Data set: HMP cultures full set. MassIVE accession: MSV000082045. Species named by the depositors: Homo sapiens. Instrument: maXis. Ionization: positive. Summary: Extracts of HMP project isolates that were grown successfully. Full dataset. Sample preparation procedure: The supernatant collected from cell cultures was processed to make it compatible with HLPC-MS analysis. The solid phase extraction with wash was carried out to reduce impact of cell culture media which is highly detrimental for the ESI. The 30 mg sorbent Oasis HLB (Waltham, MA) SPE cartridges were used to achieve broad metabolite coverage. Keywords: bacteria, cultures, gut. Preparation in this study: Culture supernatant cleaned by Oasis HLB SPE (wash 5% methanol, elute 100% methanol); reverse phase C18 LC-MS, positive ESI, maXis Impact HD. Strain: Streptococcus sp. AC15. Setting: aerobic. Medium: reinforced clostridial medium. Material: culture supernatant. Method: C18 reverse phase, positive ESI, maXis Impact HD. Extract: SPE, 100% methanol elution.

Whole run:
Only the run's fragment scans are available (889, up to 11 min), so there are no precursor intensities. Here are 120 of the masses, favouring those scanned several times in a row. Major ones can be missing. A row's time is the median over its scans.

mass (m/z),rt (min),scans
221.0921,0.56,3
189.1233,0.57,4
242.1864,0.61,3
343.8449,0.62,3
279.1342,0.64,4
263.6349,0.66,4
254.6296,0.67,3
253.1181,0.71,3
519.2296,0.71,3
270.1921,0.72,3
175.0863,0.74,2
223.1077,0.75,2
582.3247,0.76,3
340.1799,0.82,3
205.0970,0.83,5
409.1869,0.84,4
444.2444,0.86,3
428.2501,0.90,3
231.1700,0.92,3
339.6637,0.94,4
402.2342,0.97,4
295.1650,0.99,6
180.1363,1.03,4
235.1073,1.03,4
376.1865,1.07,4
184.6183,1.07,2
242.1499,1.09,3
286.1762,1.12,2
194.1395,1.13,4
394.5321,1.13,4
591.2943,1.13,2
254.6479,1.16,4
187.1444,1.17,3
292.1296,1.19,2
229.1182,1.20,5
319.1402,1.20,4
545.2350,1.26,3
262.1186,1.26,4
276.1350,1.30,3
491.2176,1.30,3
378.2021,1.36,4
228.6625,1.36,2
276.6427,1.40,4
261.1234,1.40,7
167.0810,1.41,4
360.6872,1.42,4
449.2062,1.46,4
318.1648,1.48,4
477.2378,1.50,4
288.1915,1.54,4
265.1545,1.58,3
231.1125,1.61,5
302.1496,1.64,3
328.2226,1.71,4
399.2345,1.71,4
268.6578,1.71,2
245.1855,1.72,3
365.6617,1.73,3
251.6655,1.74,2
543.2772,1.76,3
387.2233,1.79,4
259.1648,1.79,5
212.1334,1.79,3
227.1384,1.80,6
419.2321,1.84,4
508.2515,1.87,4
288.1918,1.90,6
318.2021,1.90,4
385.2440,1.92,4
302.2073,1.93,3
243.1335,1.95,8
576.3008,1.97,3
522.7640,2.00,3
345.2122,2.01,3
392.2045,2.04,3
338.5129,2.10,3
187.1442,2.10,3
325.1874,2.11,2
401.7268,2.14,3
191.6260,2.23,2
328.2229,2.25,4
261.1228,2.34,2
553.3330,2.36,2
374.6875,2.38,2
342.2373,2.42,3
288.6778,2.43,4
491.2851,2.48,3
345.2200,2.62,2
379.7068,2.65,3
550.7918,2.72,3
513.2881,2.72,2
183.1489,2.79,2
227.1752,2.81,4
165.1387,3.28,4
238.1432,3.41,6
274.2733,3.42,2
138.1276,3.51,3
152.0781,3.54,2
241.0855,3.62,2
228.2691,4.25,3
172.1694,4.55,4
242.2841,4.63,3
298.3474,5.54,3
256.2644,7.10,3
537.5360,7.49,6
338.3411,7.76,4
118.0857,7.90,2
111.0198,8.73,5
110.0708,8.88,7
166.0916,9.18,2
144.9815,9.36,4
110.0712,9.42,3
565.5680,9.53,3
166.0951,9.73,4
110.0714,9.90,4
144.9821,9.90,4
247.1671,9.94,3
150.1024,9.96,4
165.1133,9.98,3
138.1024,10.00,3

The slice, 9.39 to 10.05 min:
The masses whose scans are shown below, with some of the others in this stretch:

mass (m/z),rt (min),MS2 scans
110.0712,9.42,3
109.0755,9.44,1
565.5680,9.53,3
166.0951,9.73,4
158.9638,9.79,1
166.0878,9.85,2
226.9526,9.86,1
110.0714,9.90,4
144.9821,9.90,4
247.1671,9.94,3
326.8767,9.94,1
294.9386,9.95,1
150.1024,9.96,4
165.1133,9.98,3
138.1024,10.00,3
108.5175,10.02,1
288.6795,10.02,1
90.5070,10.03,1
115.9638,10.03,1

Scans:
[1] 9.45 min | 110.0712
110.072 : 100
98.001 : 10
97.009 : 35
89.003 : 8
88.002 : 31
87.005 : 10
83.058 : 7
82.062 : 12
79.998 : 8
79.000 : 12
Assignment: Composition C5H8N3+; not identified further. A better scan would help confirm this.

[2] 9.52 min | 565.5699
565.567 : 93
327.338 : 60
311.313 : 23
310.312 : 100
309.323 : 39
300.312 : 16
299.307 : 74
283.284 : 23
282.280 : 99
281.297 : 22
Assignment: Composition C36H73N2O2+; not identified further.

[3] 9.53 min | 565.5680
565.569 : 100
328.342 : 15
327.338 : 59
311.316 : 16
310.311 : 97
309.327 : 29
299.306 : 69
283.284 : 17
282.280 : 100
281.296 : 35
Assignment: Likely N-[2-(hexadecanoylamino)ethyl]octadecanamide, CCCCCCCCCCCCCCCCCC(=O)NCCNC(=O)CCCCCCCCCCCCCCC or a close isomer (C36H72N2O2, [M+H]+). Confidence 0.73. Class: Fatty Acyls.
Assigned peaks:
282.280 C18H36NO+
299.306 C18H39N2O+
309.327 C20H41N2+
310.311 C20H40NO+
327.338 C20H43N2O+
565.569 C36H73N2O2+ precursor

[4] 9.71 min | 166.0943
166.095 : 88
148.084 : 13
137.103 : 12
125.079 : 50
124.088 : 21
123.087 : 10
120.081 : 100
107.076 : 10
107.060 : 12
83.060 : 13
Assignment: Precursor loses H2O to 148.084. Low-mass fragments fit 83.060 C4H7N2+. Formula: undetermined. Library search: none.

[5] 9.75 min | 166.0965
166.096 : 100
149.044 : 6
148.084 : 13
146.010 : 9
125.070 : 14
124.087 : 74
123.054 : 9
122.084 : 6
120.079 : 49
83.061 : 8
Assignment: Ion C8H12N3O+, likely [M+H]+ of C8H11N3O; structure open. Confidence 0.90.
Chance of each structure for C8H11N3O [M+H]+:
N-(2,4-diaminophenyl)acetamide, CC(=O)Nc1ccc(N)cc1N: 0.10
other: 0.90
Assigned peaks:
123.054 C6H7N2O+ (C2H5N lost)
124.087 C6H10N3+ (C2H2O lost)
125.070 C6H9N2O+ (C2H3N lost)
166.096 C8H12N3O+ precursor

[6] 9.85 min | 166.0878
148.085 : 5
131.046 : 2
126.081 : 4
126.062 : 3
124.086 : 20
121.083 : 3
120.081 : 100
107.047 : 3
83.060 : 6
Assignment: Formula: undetermined. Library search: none.

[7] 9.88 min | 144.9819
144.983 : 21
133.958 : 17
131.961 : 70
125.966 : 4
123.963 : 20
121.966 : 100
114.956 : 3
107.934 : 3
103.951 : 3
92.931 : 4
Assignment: Likely inorganic or metal-containing ion. Confidence 0.80.

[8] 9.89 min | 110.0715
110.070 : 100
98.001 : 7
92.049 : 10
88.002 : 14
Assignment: Ion formula probably C5H8N3+.

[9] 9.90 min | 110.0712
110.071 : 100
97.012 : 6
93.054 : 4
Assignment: Ion formula probably C5H8N3+. A better scan would help confirm this.

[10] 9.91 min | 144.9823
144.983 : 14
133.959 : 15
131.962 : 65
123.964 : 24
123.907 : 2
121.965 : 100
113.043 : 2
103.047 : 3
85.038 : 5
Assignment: Likely inorganic or metal-containing ion. Confidence 0.80.

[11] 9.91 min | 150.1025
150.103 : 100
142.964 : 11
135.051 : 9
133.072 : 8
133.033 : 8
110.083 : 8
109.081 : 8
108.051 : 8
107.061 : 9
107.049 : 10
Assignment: Ion formula probably C8H12N3+. A better scan would help confirm this.

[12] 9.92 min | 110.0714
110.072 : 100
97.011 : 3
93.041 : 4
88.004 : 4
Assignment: Composition C5H8N3+; not identified further. A better scan would help confirm this.

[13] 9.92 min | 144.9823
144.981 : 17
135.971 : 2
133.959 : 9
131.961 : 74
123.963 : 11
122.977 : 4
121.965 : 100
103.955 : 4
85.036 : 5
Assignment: Likely inorganic or metal-containing ion. Confidence 0.80.

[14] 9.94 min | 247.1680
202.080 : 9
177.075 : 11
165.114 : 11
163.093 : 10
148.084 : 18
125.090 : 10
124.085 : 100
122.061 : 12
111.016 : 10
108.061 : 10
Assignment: Ion formula probably C12H19N6+. A better scan would help confirm this. Confidence 0.90.
Assigned peaks:
124.085 C6H10N3+ (C6H9N3 lost)
165.114 C8H13N4+ (C4H6N2 lost)

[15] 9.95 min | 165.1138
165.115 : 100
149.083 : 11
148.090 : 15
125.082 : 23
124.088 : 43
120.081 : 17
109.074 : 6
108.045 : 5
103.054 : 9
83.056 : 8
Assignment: Low-mass fragments fit 108.045 C6H6NO+. Formula: undetermined. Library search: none.

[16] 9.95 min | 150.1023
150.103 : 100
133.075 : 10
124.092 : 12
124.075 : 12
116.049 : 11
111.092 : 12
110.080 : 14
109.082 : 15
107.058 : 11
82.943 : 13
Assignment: Ion formula probably C8H12N3+. A better scan would help confirm this.

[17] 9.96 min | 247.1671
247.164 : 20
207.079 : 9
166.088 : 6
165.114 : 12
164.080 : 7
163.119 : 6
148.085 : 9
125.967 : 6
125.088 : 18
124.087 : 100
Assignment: Composition C12H19N6+; not identified further. A better scan would help confirm this. Confidence 0.96.
Assigned peaks:
124.087 C6H10N3+ (C6H9N3 lost)
165.114 C8H13N4+ (C4H6N2 lost)
247.164 C12H19N6+ precursor

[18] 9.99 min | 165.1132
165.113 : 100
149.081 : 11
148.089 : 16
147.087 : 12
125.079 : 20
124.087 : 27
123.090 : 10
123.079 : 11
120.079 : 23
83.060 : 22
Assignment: Composition C8H13N4+; not identified further. A better scan would help confirm this.

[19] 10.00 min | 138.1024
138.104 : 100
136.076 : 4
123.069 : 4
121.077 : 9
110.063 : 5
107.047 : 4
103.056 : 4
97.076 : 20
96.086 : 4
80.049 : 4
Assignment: Low-mass fragments fit 97.076 C5H9N2+, 80.049 C5H6N+. Formula: undetermined. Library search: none.

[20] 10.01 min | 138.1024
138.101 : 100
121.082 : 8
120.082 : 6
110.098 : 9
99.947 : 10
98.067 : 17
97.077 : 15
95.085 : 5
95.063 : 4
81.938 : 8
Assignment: Ion formula probably C7H12N3+.

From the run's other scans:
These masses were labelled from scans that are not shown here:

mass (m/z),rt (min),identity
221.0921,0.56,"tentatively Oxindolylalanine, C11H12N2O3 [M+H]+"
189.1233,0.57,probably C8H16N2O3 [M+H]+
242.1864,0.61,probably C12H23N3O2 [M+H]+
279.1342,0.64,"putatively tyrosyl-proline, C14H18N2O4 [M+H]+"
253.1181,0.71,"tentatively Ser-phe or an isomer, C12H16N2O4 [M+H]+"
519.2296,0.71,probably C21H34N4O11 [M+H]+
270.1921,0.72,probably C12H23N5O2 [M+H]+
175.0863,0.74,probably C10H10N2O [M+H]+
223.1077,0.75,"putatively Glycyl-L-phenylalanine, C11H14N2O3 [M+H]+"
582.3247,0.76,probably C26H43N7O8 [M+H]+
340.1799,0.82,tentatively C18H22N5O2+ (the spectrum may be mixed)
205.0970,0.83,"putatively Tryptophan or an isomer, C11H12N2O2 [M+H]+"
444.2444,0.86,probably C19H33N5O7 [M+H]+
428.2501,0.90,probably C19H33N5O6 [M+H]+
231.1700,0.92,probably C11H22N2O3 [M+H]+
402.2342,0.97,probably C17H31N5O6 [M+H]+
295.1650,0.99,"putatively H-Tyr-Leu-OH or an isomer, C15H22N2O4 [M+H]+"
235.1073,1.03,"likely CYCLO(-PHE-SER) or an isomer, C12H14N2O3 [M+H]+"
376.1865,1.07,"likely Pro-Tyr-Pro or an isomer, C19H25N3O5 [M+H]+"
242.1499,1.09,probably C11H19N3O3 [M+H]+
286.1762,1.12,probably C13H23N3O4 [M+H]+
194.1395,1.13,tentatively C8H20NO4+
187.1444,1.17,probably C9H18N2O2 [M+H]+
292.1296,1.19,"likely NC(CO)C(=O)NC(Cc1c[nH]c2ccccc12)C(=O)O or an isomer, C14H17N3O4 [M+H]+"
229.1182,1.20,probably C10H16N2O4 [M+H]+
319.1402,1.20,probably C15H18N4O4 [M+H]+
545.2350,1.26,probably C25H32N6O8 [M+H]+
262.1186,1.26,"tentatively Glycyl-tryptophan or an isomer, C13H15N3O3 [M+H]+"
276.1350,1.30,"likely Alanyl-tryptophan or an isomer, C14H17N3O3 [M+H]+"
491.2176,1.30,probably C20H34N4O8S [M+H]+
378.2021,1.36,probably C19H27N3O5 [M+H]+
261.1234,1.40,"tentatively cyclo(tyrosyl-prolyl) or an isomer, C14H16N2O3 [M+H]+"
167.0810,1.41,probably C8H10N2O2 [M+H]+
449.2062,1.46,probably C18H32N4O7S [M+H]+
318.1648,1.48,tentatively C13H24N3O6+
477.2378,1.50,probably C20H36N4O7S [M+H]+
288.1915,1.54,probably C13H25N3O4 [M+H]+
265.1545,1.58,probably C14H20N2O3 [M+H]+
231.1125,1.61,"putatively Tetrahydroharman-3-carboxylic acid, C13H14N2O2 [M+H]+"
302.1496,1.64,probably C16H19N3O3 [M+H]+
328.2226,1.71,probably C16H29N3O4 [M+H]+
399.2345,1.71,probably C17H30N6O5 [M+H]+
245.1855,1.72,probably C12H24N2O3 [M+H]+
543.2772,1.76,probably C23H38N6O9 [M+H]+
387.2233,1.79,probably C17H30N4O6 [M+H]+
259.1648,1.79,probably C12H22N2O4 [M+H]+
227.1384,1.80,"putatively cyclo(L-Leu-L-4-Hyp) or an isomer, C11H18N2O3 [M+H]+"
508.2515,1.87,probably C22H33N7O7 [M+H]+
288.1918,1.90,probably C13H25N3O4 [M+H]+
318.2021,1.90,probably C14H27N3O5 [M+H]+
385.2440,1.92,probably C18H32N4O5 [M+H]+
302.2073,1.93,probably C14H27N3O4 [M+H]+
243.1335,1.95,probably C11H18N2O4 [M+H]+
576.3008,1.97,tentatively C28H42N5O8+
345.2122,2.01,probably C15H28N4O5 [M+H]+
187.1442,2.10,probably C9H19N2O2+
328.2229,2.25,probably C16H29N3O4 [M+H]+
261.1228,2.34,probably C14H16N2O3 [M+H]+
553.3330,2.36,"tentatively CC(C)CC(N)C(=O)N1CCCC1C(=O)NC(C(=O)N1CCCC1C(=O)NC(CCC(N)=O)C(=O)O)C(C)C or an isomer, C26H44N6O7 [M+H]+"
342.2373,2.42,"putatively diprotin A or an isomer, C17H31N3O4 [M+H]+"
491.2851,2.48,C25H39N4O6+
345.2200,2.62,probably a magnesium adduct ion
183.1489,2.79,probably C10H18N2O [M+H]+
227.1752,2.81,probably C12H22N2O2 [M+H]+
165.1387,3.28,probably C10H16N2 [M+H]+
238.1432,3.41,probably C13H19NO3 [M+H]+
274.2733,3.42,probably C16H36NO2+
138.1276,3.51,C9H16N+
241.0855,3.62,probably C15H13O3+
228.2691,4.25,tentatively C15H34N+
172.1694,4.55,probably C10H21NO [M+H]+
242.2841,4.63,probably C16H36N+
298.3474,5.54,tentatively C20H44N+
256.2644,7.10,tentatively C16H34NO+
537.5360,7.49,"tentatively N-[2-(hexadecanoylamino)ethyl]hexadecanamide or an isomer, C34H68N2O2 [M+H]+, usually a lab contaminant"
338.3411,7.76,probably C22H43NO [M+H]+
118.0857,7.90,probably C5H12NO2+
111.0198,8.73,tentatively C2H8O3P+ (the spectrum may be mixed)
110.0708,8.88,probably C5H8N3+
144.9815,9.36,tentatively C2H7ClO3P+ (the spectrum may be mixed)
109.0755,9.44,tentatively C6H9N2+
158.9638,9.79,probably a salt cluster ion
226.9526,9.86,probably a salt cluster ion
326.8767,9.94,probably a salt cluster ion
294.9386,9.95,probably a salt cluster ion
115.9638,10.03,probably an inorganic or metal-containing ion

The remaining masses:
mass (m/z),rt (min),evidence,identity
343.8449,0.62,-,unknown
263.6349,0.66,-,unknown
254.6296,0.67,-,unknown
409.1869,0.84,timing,probably [2M+H]+ of the molecule that gives 205.0970 (putatively Tryptophan or an isomer)
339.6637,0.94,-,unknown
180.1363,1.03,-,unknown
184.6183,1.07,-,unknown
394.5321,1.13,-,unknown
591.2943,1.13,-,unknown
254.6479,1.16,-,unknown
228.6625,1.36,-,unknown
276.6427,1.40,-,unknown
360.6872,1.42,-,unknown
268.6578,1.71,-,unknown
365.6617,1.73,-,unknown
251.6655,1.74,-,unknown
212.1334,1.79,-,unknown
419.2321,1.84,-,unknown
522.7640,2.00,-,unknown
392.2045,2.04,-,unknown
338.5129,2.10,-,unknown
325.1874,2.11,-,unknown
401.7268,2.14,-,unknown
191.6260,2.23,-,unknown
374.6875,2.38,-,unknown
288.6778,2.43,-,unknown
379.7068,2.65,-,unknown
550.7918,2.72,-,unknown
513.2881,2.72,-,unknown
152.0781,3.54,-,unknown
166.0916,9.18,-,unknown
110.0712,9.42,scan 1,probably C5H8N3+
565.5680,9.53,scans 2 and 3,"likely N-[2-(hexadecanoylamino)ethyl]octadecanamide or an isomer, C36H72N2O2 [M+H]+, usually a lab contaminant"
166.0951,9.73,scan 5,probably C8H11N3O [M+H]+
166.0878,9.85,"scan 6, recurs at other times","unknown (perhaps background, or a peak's tail)"
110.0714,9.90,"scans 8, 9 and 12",tentatively C5H8N3+
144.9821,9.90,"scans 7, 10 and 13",probably an inorganic or metal-containing ion
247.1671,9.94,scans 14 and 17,tentatively C12H19N6+
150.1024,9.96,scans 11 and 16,tentatively C8H12N3+
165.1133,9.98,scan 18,probably C8H13N4+
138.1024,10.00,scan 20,tentatively C7H12N3+
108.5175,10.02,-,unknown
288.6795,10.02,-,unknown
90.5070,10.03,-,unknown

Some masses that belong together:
- At 0.83 min, 2 masses probably come from one molecule, putatively Tryptophan or an isomer (C11H12N2O2): 205.0970 [M+H]+ and 409.1869 [2M+H]+.